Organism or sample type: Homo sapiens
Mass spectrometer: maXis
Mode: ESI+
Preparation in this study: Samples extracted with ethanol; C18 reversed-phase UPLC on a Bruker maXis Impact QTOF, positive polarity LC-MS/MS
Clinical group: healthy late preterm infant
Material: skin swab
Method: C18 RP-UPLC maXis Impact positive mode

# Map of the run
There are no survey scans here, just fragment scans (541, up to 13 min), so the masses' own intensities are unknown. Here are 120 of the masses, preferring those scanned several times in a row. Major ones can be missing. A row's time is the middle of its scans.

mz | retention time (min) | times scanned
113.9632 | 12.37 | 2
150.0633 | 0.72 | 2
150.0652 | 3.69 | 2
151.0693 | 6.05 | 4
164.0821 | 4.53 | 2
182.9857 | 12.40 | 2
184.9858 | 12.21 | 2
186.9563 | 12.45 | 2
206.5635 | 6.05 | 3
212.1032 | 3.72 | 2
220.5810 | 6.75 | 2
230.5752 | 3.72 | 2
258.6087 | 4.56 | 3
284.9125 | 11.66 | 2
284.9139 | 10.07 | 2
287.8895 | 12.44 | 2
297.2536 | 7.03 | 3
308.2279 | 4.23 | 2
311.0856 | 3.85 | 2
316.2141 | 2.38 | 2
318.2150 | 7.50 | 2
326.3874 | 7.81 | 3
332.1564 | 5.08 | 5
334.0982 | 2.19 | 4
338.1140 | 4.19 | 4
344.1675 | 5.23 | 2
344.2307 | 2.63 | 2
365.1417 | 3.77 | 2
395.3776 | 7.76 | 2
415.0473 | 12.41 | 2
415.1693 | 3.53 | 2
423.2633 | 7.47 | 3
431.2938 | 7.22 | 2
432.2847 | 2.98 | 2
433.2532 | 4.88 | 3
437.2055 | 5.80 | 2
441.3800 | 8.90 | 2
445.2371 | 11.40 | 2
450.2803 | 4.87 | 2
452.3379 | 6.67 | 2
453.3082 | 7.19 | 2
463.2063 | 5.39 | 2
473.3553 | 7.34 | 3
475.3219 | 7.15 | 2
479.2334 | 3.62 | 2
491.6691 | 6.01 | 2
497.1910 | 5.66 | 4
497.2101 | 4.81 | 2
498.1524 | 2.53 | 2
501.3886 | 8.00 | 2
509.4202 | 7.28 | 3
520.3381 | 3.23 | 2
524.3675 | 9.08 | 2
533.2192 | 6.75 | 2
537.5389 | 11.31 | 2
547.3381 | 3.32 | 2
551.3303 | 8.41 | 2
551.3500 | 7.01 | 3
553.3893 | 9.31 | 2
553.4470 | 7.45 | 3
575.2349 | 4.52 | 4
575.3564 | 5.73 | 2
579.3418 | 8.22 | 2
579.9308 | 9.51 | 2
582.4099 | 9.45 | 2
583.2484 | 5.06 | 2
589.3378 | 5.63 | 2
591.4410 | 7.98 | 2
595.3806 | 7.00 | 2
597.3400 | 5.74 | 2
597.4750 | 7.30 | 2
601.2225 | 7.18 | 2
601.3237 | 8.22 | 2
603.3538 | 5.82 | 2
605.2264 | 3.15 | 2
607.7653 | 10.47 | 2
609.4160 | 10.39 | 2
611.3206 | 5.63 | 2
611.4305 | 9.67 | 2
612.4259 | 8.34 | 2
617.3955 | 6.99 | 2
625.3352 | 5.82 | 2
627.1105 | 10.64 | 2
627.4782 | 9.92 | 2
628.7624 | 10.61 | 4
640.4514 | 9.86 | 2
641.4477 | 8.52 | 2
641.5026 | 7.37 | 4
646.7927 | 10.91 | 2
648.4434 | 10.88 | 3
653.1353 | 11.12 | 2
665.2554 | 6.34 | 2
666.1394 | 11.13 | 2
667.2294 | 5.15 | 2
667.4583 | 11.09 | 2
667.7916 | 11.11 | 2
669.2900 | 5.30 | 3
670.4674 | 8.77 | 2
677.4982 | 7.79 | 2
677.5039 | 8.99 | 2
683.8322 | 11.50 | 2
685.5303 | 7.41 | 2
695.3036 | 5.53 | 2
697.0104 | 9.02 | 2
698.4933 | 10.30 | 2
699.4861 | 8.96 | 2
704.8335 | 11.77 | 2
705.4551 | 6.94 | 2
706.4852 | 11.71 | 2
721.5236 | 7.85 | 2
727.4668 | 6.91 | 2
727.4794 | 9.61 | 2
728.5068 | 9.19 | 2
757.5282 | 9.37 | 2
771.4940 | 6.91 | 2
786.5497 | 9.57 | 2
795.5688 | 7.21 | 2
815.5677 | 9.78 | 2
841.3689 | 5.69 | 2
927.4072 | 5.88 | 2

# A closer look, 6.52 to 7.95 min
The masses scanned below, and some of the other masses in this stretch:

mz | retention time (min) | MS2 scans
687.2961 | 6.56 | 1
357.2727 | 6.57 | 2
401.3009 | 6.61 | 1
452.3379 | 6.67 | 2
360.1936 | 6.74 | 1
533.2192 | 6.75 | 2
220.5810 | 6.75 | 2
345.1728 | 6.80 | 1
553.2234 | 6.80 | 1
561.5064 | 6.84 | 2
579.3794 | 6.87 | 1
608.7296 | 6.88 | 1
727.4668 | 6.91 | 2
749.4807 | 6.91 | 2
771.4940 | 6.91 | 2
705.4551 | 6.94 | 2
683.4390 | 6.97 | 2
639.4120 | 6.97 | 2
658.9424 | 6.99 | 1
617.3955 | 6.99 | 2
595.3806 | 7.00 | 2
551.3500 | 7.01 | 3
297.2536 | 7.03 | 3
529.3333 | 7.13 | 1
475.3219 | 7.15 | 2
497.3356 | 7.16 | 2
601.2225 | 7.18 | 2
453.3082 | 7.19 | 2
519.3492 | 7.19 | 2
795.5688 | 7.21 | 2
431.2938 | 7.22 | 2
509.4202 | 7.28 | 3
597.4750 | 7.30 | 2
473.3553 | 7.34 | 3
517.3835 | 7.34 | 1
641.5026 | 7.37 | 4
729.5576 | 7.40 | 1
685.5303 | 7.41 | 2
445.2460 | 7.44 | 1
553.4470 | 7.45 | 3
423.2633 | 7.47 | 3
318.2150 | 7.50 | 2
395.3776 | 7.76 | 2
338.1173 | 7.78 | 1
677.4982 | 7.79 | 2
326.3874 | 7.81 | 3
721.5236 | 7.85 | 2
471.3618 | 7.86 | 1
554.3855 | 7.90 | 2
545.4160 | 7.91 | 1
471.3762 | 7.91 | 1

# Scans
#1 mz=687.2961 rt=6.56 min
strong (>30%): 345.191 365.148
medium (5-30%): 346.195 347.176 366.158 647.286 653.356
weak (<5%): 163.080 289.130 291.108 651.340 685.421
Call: Formula: undetermined. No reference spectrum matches.

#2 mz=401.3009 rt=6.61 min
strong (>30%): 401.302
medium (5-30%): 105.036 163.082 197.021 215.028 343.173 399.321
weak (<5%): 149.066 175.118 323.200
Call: Ion formula probably C26H41O3+. This scan alone may not settle the call.

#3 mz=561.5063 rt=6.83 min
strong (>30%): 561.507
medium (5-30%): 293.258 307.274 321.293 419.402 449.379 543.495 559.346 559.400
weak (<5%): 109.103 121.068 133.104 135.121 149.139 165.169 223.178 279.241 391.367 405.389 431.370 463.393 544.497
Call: Precursor loses H2O to 543.495. Fragments with one fitting formula: 149.139 C5H17N4O+, 109.103 C8H13+. Formula: undetermined. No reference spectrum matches.

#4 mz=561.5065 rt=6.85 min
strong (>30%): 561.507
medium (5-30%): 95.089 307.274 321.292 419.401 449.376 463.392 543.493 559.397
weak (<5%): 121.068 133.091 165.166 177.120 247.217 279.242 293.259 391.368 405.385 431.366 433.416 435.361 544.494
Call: Precursor loses H2O to 543.493. Fragments with one fitting formula: 165.166 C12H21+. Formula: undetermined. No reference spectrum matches.

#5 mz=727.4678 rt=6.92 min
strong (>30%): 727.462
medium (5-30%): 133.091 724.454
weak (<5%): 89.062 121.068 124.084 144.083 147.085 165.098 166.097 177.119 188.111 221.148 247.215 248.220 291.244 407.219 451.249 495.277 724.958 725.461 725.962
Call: Ion formula probably C37H68NaO12+. This ion alone may not settle the call.

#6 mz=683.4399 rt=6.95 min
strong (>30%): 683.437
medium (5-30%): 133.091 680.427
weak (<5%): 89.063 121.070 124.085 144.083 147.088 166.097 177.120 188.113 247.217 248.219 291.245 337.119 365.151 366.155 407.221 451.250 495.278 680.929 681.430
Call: Ion formula probably C35H64NaO11+. This scan alone may not settle the call.

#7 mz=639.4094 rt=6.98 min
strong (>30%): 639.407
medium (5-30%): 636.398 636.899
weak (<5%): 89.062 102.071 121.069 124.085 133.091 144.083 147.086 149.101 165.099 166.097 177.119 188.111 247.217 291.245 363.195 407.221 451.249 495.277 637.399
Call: Ion formula probably C33H60NaO10+. This scan alone may not settle the call.

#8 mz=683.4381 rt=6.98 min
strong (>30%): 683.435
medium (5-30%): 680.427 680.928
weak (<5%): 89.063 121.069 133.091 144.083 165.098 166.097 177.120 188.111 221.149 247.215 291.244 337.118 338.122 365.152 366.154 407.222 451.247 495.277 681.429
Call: Ion formula probably C35H64NaO11+. This scan alone may not settle the call.

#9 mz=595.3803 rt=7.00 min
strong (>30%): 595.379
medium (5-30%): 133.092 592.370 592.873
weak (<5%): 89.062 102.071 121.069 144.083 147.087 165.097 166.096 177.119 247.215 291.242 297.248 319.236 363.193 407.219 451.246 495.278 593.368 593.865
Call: Ion formula probably C31H56NaO9+. This scan alone may not settle the call.

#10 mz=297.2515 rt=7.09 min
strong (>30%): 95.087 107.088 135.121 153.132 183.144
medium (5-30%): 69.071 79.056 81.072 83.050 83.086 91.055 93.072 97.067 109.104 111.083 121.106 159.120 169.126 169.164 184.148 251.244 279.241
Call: Fragments with one fitting formula: 95.087 C7H11+, 93.072 C7H9+, 83.086 C6H11+, 81.072 C6H9+, 79.056 C6H7+, 69.071 C5H9+. Formula: undetermined. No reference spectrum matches.

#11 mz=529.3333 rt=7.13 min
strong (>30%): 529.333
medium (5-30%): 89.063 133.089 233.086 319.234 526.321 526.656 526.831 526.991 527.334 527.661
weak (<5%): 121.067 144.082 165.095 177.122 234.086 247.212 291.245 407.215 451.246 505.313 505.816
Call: Ion formula probably C26H51NaO7P+. This ion alone may not settle the call.

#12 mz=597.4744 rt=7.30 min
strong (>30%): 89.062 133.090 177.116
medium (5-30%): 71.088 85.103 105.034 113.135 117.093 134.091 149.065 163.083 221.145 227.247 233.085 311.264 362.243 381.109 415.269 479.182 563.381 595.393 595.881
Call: Fragments with one fitting formula: 113.135 C8H17+, 89.062 C4H9O2+, 85.103 C6H13+. Commonly read as 89.062 (polyethylene glycol unit), though other structures fit. Formula: undetermined. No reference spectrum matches.

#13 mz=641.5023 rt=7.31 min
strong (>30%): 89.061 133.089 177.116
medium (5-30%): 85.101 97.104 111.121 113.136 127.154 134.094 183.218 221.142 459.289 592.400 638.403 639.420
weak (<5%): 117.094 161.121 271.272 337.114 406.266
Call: Fragments with one fitting formula: 89.061 C4H9O2+, 85.101 C6H13+. Commonly read as 89.061 (polyethylene glycol unit), though other structures fit. Formula: undetermined. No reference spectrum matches.

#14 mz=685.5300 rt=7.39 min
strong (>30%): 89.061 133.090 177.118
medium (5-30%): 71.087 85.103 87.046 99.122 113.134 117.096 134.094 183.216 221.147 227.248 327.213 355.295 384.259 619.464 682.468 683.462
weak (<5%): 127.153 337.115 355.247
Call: Fragments with one fitting formula: 113.134 C8H17+, 89.061 C4H9O2+, 87.046 C4H7O2+, 85.103 C6H13+, 71.087 C5H11+. Commonly read as 89.061 (polyethylene glycol unit), though other structures fit. Formula: undetermined. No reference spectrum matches.

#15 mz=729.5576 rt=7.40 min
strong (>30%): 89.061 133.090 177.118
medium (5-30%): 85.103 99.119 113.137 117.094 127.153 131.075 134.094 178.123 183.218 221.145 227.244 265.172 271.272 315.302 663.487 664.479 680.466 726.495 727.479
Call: Fragments with one fitting formula: 89.061 C4H9O2+, 85.103 C6H13+. Commonly read as 89.061 (polyethylene glycol unit), though other structures fit. Formula: undetermined. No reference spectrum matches.

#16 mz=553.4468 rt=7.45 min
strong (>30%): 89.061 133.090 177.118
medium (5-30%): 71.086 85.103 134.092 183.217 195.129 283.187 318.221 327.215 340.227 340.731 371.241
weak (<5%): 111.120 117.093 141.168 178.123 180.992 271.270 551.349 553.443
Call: Ion formula probably C28H61N2O8+. This ion alone may not settle the call. Estimated probability 0.73.
Peak formulas, by exact mass:
71.086 = C5H11+
85.103 = C6H13+
283.187 = C11H27N2O6+
327.215 = C13H31N2O7+
371.241 = C15H35N2O8+
553.443 = C28H61N2O8+ precursor

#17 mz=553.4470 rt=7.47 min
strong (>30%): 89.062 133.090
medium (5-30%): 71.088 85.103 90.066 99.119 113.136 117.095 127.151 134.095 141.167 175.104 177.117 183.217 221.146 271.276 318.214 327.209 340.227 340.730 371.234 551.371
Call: Ion formula probably C28H61N2O8+. This ion alone may not settle the call.

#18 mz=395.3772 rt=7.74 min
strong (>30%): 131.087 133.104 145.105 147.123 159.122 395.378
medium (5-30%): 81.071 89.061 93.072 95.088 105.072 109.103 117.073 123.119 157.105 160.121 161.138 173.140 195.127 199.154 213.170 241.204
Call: Fragments with one fitting formula: 123.119 C9H15+, 109.103 C8H13+, 89.061 C4H9O2+, 81.071 C6H9+. Formula: undetermined. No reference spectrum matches.

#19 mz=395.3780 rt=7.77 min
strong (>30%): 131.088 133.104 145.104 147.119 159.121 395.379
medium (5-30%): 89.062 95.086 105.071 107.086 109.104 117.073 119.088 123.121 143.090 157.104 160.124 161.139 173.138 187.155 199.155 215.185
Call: Fragments with one fitting formula: 161.139 C6H17N4O+, 107.086 C8H11+, 95.086 C7H11+. Formula: undetermined. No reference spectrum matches.

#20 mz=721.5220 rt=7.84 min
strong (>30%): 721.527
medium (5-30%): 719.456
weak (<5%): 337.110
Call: Ion formula C40H74NaO9+; adduct and structure open. This ion alone may not settle the call.

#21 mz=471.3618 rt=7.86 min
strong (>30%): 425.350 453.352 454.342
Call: Ion formula probably C29H47N2O3+. This scan alone may not settle the call. Estimated probability 0.80.
Peak formulas, by exact mass:
425.350 = C28H45N2O+ (CH2O2 lost)
453.352 = C29H45N2O2+ (H2O lost)

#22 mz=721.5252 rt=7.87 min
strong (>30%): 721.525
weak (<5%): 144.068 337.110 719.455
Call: Ion formula C40H74NaO9+; adduct and structure open. This ion alone may not settle the call.

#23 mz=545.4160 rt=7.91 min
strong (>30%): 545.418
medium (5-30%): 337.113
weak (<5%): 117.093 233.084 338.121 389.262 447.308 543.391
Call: Ion formula probably C32H58NaO5+. This ion alone may not settle the call.

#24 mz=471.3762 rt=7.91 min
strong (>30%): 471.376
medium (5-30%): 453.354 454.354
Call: Ion formula probably C29H52NaO3+. This ion alone may not settle the call.

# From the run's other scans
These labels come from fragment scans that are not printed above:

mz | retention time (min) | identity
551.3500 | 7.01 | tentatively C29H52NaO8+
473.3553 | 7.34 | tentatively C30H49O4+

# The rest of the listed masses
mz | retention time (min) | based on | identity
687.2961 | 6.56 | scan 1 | not assigned
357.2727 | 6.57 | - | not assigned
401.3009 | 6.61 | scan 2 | tentatively C26H41O3+
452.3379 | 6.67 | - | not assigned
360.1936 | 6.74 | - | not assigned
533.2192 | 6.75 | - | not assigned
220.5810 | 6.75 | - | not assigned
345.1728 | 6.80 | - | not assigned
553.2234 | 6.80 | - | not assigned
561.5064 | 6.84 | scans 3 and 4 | not assigned
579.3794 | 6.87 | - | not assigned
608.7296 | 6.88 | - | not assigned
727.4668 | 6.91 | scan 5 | tentatively C37H68NaO12+, in a PEG-type series, so probably a contaminant
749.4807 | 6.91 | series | likely a PEG-type polymer or detergent, in a series 44.026 Da apart in neutral mass
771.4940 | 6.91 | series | likely a PEG-type polymer or detergent, in a series 44.026 Da apart in neutral mass
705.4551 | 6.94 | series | likely a PEG-type polymer or detergent, in a series 44.026 Da apart in neutral mass
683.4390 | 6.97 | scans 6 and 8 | tentatively C35H64NaO11+, in a PEG-type series, so probably a contaminant
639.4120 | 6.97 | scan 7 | tentatively C33H60NaO10+
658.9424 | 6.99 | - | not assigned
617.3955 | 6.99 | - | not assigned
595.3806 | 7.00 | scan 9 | tentatively C31H56NaO9+
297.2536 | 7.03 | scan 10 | not assigned
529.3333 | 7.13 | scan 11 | tentatively C26H51NaO7P+
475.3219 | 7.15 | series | likely a PEG-type polymer or detergent, in a series 44.026 Da apart in neutral mass
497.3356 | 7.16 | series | likely a PEG-type polymer or detergent, in a series 44.026 Da apart in neutral mass
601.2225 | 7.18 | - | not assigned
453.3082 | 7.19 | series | likely a PEG-type polymer or detergent, in a series 44.026 Da apart in neutral mass
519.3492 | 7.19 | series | likely a PEG-type polymer or detergent, in a series 44.026 Da apart in neutral mass
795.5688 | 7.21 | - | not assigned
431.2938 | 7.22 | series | likely a PEG-type polymer or detergent, in a series 44.026 Da apart in neutral mass
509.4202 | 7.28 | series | likely a PEG-type polymer or detergent, in a series 44.026 Da apart in neutral mass
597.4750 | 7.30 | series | likely a PEG-type polymer or detergent, in a series 44.026 Da apart in neutral mass
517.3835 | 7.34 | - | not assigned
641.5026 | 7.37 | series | likely a PEG-type polymer or detergent, in a series 44.026 Da apart in neutral mass
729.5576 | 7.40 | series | likely a PEG-type polymer or detergent, in a series 44.026 Da apart in neutral mass
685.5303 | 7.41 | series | likely a PEG-type polymer or detergent, in a series 44.026 Da apart in neutral mass
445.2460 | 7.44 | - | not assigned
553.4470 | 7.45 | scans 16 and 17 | tentatively C28H61N2O8+
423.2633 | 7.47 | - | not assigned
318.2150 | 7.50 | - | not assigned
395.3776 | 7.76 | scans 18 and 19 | not assigned
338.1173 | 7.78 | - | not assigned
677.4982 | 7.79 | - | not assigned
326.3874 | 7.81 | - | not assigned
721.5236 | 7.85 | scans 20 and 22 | probably C40H74NaO9+
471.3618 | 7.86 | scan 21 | tentatively C29H47N2O3+
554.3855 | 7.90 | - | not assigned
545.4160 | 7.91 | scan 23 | tentatively C32H58NaO5+
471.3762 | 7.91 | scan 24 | tentatively C29H52NaO3+